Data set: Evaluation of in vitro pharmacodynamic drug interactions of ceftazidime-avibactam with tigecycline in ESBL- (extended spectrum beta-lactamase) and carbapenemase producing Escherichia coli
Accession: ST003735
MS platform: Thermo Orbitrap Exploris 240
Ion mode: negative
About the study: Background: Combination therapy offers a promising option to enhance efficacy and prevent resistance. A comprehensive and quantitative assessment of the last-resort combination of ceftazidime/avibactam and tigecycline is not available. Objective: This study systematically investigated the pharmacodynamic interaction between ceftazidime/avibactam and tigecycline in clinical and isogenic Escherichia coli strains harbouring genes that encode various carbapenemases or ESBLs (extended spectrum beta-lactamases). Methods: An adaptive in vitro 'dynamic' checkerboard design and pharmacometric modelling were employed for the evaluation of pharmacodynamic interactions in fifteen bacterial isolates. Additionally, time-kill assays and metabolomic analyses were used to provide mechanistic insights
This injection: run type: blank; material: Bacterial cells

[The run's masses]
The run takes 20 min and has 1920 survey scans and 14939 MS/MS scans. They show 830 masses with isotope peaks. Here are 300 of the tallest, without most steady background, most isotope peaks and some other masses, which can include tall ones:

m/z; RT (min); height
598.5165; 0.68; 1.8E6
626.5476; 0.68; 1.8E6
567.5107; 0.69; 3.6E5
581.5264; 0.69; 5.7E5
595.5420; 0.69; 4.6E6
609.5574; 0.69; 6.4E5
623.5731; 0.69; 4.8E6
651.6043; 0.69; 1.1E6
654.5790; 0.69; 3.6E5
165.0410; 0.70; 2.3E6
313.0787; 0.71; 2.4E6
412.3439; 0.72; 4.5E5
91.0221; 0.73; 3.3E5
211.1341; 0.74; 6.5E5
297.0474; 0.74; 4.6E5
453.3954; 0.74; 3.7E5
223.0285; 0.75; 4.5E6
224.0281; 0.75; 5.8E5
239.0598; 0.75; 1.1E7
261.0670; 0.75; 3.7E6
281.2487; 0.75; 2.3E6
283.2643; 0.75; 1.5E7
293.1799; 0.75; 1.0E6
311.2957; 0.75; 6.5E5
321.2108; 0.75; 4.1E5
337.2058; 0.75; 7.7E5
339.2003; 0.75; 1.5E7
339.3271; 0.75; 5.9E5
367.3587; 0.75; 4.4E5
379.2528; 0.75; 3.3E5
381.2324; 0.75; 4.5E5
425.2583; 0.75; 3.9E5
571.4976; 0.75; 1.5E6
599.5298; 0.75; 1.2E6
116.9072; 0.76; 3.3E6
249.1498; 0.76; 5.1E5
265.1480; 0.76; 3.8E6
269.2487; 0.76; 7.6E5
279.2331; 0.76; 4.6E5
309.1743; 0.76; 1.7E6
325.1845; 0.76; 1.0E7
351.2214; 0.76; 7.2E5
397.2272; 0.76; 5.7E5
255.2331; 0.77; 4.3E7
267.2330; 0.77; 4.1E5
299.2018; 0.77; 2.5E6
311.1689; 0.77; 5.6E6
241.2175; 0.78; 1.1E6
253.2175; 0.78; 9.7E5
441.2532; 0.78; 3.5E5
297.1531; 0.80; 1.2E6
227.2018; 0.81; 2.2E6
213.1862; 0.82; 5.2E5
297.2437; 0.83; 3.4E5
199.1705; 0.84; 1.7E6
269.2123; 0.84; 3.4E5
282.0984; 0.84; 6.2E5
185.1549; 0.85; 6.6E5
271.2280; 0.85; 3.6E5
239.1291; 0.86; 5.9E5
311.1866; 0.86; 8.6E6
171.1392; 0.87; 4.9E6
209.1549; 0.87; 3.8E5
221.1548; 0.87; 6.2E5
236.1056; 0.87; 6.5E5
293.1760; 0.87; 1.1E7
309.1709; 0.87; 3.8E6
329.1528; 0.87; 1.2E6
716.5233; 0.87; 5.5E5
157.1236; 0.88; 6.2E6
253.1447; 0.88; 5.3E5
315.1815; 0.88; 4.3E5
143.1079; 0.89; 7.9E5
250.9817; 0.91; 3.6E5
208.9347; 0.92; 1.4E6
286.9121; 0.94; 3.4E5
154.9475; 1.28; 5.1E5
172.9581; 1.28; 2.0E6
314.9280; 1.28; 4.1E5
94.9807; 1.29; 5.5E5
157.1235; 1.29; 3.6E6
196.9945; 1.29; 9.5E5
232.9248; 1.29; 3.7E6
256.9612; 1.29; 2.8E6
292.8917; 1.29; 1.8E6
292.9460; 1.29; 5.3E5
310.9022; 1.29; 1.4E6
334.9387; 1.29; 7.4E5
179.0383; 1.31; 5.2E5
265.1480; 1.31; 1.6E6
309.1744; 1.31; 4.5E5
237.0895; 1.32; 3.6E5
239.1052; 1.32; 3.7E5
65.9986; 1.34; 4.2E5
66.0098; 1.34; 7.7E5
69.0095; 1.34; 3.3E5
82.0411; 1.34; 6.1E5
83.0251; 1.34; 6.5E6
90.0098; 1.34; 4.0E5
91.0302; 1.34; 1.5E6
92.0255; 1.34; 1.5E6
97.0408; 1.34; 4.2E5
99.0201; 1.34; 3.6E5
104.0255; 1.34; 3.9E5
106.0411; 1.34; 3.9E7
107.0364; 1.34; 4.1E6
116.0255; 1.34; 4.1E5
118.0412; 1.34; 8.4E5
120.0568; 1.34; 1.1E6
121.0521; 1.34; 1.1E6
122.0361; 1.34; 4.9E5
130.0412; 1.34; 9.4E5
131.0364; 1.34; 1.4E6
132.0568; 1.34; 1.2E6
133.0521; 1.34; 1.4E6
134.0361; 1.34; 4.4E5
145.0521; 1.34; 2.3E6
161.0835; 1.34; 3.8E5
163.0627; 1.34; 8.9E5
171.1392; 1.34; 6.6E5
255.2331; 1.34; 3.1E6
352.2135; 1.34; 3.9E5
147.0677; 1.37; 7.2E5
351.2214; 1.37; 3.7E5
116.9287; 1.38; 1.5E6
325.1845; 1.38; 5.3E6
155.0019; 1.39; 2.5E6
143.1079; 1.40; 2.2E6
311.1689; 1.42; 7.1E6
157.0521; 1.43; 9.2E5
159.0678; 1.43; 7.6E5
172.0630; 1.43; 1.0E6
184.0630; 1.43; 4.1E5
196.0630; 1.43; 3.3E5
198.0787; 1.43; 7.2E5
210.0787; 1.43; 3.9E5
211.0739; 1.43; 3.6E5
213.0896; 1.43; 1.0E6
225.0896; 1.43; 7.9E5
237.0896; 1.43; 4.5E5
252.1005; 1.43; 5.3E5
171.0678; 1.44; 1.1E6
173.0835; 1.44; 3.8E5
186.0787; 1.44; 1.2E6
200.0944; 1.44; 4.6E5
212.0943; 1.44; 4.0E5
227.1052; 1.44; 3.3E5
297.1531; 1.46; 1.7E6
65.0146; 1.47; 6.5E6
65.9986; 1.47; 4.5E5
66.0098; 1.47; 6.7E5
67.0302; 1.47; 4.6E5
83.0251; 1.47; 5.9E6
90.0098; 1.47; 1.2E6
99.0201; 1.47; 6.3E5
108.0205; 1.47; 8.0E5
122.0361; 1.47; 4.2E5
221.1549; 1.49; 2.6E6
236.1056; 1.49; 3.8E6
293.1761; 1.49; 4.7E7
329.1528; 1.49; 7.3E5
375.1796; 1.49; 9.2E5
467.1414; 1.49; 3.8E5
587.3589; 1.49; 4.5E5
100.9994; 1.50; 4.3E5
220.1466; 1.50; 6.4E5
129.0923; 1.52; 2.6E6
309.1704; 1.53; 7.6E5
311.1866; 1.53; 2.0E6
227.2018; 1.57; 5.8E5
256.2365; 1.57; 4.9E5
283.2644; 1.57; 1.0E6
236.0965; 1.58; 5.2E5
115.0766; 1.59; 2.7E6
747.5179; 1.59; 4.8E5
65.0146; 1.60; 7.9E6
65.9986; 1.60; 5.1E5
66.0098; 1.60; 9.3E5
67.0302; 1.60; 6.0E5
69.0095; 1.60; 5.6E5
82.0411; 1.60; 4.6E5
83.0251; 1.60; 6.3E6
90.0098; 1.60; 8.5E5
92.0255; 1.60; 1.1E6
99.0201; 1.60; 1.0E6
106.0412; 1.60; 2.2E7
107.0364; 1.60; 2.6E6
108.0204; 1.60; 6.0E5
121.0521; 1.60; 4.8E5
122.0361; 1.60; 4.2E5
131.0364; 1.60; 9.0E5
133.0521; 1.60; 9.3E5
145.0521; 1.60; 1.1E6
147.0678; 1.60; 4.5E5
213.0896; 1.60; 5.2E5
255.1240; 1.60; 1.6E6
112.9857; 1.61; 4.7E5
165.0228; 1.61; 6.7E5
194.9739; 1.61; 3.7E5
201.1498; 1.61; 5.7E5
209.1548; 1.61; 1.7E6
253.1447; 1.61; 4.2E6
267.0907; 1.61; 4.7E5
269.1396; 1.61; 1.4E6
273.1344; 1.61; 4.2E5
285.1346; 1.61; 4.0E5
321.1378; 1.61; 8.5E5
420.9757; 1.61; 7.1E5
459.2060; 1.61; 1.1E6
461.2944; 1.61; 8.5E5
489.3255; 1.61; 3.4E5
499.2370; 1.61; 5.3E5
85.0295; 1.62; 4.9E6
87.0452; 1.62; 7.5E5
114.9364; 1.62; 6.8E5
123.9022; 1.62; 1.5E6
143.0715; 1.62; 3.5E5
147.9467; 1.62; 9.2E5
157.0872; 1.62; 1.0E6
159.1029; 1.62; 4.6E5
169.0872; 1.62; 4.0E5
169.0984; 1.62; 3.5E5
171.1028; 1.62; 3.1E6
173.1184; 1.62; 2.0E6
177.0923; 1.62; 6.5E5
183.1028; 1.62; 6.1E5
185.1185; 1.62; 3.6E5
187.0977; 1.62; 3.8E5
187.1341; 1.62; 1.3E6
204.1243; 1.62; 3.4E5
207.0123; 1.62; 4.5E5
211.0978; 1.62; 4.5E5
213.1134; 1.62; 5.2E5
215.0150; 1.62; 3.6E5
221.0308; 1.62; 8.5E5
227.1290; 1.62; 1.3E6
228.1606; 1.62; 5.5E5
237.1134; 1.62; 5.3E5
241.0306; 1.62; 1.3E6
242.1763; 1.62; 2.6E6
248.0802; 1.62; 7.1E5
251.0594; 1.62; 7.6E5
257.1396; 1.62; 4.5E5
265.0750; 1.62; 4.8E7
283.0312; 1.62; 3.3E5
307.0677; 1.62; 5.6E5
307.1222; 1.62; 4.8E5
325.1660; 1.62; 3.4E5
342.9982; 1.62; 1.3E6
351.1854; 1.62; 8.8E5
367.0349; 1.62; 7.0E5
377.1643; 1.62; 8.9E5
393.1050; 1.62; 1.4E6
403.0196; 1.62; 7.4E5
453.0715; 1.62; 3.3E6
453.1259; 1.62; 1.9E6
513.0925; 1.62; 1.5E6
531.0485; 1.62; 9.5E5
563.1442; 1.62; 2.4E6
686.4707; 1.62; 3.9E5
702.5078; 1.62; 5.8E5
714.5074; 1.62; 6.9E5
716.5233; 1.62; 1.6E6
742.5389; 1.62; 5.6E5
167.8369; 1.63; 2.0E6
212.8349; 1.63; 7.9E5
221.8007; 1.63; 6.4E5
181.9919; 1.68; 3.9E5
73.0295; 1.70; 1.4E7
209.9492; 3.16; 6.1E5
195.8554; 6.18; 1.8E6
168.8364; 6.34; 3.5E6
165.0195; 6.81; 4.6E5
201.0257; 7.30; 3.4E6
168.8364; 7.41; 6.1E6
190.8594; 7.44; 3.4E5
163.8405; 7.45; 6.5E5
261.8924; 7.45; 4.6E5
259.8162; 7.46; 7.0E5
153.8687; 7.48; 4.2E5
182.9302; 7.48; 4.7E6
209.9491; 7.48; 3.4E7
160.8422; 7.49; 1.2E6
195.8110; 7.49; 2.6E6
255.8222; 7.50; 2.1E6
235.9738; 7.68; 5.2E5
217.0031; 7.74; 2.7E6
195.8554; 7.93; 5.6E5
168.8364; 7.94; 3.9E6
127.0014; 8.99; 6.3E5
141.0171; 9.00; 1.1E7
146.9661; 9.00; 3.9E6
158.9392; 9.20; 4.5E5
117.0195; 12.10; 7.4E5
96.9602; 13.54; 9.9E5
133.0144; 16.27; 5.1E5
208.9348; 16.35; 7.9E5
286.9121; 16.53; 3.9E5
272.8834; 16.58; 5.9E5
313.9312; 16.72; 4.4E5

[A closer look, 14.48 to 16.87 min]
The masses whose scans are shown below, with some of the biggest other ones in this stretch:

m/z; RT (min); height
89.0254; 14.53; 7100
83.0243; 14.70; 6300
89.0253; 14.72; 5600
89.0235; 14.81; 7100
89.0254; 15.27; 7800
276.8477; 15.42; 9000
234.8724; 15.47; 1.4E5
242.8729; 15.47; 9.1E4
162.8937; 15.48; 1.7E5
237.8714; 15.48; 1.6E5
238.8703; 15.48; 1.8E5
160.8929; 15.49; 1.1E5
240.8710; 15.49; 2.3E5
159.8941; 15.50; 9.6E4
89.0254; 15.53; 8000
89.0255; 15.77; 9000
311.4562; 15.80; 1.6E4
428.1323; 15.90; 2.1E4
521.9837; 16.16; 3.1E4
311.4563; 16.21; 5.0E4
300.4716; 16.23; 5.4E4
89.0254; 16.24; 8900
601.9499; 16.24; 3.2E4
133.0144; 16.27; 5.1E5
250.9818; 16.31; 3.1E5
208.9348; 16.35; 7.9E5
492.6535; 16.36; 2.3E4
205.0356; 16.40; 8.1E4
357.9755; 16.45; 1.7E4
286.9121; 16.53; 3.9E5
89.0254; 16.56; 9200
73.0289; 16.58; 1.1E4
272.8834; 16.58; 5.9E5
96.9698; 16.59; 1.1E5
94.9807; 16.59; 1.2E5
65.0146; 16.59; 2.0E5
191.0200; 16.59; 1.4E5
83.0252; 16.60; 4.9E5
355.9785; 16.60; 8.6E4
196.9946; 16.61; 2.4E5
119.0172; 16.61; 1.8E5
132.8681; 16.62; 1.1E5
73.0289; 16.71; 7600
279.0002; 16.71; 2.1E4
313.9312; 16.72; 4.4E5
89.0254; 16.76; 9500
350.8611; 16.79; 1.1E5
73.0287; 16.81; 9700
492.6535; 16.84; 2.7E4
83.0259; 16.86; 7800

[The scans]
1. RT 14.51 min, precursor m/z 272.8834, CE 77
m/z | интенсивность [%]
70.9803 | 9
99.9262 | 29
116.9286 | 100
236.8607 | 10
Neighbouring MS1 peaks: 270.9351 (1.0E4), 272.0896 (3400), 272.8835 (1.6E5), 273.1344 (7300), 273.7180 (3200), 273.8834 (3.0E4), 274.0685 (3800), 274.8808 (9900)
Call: Likely inorganic or metal-containing ion. A better scan would help confirm this. Confidence 0.78.

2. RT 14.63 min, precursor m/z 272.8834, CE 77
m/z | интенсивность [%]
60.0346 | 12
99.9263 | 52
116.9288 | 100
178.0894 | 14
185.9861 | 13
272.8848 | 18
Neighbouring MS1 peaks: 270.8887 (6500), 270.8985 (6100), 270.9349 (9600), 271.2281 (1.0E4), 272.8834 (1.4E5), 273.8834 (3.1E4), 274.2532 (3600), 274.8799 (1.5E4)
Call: Likely inorganic or metal-containing ion. Confidence 0.65.

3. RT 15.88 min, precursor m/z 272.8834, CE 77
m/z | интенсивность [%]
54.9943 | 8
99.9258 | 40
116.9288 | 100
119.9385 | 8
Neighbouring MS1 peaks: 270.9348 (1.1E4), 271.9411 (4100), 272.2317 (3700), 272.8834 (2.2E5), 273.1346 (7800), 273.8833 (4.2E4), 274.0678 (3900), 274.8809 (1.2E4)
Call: Likely inorganic or metal-containing ion. Confidence 0.65.

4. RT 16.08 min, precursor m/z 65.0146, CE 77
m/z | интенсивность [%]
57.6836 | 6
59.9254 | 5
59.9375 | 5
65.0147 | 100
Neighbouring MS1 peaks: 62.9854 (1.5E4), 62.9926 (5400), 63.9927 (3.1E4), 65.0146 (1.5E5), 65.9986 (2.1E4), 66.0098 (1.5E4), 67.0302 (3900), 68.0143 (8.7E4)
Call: The ion is C3HN2-. A better scan would help confirm this.

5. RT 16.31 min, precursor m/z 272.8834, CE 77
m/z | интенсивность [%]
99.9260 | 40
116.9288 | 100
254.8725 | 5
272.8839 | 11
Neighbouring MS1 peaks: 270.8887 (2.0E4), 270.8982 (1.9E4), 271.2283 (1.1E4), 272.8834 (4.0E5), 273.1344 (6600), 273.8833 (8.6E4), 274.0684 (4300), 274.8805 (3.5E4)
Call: Likely inorganic or metal-containing ion. A better scan would help confirm this. Confidence 0.78.

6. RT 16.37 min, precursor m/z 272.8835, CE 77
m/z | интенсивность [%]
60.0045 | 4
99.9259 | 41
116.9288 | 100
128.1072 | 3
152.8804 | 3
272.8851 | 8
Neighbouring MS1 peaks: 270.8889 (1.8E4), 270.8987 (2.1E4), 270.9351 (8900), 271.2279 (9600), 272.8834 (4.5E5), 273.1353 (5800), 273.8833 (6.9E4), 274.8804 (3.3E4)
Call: Likely inorganic or metal-containing ion. A better scan would help confirm this. Confidence 0.78.

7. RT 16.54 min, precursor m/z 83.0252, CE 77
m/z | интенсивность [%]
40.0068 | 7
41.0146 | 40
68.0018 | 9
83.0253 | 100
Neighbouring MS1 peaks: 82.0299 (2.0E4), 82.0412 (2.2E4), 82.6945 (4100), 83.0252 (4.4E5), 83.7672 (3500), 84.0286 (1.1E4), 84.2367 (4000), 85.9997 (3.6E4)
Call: C3H3N2O-; most likely C3H4N2O as [M-H]-. No structure assigned. Confidence 0.99.
Chance of each structure for C3H4N2O [M-H]-: N-cyanoacetamide, CC(=O)NC#N, p=43%; none of these, p=57%

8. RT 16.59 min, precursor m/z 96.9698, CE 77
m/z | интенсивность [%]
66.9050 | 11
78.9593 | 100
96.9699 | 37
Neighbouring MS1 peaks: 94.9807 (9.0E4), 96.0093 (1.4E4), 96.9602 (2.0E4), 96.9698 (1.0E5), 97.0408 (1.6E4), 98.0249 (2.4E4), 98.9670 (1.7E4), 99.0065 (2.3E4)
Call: Neutral losses: H2O to 78.9593. Tentative composition CH2ClO3-. A better scan would help confirm this. Confidence 0.87.
Chance of each structure for CH3ClO3 [M-H]-: chloromethanetriol, OC(O)(O)Cl, p=11%; none of these, p=89%

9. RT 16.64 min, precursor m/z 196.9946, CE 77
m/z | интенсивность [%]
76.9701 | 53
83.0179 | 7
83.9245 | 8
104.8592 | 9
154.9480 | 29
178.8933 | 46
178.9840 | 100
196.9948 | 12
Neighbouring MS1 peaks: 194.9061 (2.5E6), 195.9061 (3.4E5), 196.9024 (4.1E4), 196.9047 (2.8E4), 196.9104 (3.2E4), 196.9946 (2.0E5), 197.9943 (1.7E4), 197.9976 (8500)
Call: Likely inorganic or metal-containing ion. Confidence 0.80.

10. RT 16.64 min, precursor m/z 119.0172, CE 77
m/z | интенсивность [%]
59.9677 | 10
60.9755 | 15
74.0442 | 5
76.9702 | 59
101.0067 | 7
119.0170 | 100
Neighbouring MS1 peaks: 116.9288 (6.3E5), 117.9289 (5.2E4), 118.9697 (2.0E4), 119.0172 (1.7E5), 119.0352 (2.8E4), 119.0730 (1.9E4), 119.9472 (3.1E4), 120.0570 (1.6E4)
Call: Neutral losses: H2O to 101.0067, C3H6 to 76.9702. Tentative composition C4H7O2S-. Confidence 0.51. Class: Sulfonyls.

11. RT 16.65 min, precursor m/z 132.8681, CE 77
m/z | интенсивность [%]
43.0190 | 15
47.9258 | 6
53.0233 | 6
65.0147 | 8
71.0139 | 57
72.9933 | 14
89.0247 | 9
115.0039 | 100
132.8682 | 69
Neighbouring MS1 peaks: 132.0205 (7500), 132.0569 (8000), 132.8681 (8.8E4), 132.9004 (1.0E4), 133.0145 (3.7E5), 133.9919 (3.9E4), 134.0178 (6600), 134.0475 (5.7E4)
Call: Unassigned. The spectrum may be mixed.

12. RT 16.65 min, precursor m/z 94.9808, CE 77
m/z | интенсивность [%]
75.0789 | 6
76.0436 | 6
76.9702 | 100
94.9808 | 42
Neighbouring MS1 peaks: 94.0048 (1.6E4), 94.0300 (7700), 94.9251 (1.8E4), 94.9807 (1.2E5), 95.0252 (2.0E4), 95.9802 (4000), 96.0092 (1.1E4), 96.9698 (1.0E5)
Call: Neutral losses: H2O to 76.9702. CH3O3S-; most likely CH4O3S as [M-H]-. No structure assigned. Confidence 0.73.
Chance of each structure for CH4O3S [M-H]-: Methanesulfonic acid, CS(=O)(=O)O, p=25%; C=S(=O)(O)O, p=5%; hydroxymethanesulfinic acid, O=S(O)CO, p=4%; none of these, p=66%

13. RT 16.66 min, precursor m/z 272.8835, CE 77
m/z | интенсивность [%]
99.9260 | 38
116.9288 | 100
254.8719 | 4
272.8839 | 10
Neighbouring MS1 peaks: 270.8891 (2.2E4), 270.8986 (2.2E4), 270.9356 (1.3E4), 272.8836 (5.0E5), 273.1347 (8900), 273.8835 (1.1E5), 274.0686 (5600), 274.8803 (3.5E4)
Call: Likely inorganic or metal-containing ion. A better scan would help confirm this. Confidence 0.78.

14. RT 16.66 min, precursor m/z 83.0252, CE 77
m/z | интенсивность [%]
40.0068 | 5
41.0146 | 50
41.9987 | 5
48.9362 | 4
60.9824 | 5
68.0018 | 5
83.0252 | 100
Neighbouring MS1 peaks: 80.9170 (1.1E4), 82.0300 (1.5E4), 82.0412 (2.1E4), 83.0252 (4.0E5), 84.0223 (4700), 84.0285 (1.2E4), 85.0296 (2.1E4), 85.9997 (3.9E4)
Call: C3H3N2O-; most likely C3H4N2O as [M-H]-. No structure assigned. Confidence 0.97.
Chance of each structure for C3H4N2O [M-H]-: N-cyanoacetamide, CC(=O)NC#N, p=43%; none of these, p=57%

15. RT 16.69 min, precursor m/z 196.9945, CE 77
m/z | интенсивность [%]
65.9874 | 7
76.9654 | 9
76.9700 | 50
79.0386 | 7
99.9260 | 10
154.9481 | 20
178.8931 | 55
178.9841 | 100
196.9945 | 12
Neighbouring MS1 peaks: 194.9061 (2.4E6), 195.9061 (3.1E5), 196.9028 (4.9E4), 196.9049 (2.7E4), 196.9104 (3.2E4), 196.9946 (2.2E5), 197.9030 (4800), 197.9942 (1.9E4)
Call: Likely inorganic or metal-containing ion. Confidence 0.80.

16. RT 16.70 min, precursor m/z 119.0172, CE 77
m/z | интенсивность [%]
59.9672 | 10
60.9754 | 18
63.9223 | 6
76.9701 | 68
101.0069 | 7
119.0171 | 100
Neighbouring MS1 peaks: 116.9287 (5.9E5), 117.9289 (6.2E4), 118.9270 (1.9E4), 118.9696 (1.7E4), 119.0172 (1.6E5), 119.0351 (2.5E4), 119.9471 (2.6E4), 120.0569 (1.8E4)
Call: Neutral losses: H2O to 101.0069, C3H6 to 76.9701. Peaks explained: 101.0069 C4H5OS-, 76.9701 CHO2S-, 60.9754 CHOS-. Tentative composition C4H7O2S-. Confidence 0.51. Class: Sulfonyls.

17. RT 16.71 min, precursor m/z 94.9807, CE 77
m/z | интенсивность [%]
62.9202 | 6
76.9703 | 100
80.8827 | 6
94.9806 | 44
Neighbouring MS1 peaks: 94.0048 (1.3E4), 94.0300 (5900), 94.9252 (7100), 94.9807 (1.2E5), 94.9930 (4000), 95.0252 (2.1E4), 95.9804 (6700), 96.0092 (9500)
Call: Neutral losses: H2O to 76.9703. CH3O3S-; most likely CH4O3S as [M-H]-. No structure assigned. Confidence 0.72.
Chance of each structure for CH4O3S [M-H]-: Methanesulfonic acid, CS(=O)(=O)O, p=25%; C=S(=O)(O)O, p=5%; hydroxymethanesulfinic acid, O=S(O)CO, p=3%; none of these, p=67%

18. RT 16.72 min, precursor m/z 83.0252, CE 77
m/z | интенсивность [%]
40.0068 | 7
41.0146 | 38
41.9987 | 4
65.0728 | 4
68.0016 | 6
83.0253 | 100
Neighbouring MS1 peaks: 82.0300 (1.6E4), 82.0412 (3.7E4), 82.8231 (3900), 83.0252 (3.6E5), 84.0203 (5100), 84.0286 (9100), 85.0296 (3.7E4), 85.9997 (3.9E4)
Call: C3H3N2O-; most likely C3H4N2O as [M-H]-. No structure assigned. Confidence 0.98.
Chance of each structure for C3H4N2O [M-H]-: N-cyanoacetamide, CC(=O)NC#N, p=43%; none of these, p=57%

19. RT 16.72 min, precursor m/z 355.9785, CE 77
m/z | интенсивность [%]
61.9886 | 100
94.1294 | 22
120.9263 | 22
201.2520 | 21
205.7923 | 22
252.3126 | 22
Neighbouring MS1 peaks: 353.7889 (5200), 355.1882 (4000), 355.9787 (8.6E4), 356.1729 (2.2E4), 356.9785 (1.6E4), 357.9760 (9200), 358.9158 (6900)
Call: No annotation.

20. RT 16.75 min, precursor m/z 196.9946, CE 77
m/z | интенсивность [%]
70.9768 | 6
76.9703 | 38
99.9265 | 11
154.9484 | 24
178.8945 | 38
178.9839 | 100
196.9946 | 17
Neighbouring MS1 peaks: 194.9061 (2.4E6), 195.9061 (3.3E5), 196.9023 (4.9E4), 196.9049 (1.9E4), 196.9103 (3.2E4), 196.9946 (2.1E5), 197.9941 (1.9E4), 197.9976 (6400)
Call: Likely inorganic or metal-containing ion. Confidence 0.80.

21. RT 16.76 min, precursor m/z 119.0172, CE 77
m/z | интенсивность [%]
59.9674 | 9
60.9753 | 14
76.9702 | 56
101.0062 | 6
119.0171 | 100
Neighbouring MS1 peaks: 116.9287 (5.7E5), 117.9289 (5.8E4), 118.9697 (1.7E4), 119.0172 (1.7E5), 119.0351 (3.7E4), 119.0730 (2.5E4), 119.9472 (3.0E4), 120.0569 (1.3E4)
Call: Neutral losses: H2O to 101.0062, C3H6 to 76.9702. Tentative composition C4H7O2S-. Confidence 0.51. Class: Sulfonyls.

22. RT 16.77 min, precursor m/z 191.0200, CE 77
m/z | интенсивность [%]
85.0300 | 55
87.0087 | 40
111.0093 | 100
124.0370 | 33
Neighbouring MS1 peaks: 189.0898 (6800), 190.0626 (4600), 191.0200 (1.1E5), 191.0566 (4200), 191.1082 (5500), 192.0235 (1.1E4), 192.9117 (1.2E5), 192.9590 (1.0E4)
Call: [M-H]- of C6H8O7; best candidate, uncertain: Citric acid, O=C(O)CC(O)(CC(=O)O)C(=O)O. Confidence 0.69.
Chance of each structure for C6H8O7 [M-H]-: Citric acid, O=C(O)CC(O)(CC(=O)O)C(=O)O, p=69%; 2-[(3R)-3,5,5-trihydroxy-2-oxooxolan-3-yl]acetic acid, O=C(O)CC1(O)CC(O)(O)OC1=O, p=5%; 2-(dioxiran-3-ylmethyl)-2-hydroxybutanedioic acid, O=C(O)CC(O)(CC1OO1)C(=O)O, p=4%; none of these, p=22%

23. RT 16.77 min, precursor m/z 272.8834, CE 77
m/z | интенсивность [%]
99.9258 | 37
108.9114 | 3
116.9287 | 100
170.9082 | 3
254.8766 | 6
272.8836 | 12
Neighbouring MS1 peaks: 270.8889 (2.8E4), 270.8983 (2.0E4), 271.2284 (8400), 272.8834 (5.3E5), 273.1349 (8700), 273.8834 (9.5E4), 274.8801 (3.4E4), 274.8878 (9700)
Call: Likely inorganic or metal-containing ion. A better scan would help confirm this. Confidence 0.78.

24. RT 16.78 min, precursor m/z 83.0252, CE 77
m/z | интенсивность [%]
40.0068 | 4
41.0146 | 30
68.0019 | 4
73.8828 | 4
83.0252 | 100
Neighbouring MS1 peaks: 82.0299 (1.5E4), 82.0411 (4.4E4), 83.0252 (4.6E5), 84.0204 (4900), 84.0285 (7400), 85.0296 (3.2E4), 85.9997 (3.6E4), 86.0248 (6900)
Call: C3H3N2O-; most likely C3H4N2O as [M-H]-. No structure assigned. Confidence 0.99.
Chance of each structure for C3H4N2O [M-H]-: N-cyanoacetamide, CC(=O)NC#N, p=43%; none of these, p=57%

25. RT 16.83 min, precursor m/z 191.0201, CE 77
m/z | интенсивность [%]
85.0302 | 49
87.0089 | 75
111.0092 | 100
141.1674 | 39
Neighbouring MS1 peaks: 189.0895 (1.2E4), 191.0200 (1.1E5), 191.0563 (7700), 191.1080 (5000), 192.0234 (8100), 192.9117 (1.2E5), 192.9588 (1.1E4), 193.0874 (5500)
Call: Peaks explained: 111.0092 C5H3O3-, 87.0089 C3H3O3-. [M-H]- of C6H8O7; a weak lead is Citric acid, O=C(O)CC(O)(CC(=O)O)C(=O)O or something close to it. Confidence 0.65.
Chance of each structure for C6H8O7 [M-H]-: Citric acid, O=C(O)CC(O)(CC(=O)O)C(=O)O, p=34%; 2-(dioxiran-3-ylmethyl)-2-hydroxybutanedioic acid, O=C(O)CC(O)(CC1OO1)C(=O)O, p=6%; 2-[(3R)-3,5,5-trihydroxy-2-oxooxolan-3-yl]acetic acid, O=C(O)CC1(O)CC(O)(O)OC1=O, p=5%; none of these, p=55%

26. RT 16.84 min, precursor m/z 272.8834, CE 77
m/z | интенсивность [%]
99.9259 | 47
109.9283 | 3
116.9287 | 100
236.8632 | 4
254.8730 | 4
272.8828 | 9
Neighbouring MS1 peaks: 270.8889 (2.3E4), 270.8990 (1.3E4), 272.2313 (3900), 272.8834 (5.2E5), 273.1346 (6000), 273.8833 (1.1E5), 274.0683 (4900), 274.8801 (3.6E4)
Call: Likely inorganic or metal-containing ion. A better scan would help confirm this. Confidence 0.78.

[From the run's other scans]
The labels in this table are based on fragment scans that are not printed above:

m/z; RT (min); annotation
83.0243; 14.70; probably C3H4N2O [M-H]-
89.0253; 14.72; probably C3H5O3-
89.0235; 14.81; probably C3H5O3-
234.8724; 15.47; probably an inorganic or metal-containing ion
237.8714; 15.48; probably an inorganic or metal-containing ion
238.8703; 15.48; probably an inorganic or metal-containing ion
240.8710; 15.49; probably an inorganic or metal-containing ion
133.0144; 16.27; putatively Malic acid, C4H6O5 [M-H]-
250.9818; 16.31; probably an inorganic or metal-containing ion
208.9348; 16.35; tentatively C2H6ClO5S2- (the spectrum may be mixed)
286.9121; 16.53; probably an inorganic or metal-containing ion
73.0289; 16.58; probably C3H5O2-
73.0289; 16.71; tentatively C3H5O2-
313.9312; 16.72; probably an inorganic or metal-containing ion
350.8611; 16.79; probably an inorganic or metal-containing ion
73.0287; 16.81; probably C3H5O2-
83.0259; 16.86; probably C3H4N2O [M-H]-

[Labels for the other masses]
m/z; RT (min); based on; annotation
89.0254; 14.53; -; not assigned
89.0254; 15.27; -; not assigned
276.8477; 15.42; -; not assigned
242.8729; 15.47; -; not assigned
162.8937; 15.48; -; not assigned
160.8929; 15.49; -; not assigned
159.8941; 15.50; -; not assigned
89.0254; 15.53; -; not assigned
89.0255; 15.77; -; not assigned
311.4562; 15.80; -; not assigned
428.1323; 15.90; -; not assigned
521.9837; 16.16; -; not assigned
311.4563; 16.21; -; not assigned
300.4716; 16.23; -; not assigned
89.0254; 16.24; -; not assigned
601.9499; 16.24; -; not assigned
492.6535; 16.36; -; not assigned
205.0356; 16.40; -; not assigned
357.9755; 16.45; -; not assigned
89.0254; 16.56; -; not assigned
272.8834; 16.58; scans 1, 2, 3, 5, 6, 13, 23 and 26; probably an inorganic or metal-containing ion
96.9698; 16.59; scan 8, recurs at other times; tentatively CH2ClO3- (perhaps background, or a peak's tail)
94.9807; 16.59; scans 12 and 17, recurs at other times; probably CH4O3S [M-H]- (perhaps background, or a peak's tail)
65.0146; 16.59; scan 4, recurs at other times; probably C3HN2- (perhaps background, or a peak's tail)
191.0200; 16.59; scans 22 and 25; tentatively Citric acid, C6H8O7 [M-H]-
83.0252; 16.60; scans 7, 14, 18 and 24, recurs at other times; probably C3H4N2O [M-H]- (perhaps background, or a peak's tail)
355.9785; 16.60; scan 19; not assigned
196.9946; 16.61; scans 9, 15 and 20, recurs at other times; probably an inorganic or metal-containing ion (perhaps background, or a peak's tail)
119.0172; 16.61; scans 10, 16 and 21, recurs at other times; tentatively C4H7O2S- (perhaps background, or a peak's tail)
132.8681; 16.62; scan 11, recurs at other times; not assigned (perhaps background, or a peak's tail)
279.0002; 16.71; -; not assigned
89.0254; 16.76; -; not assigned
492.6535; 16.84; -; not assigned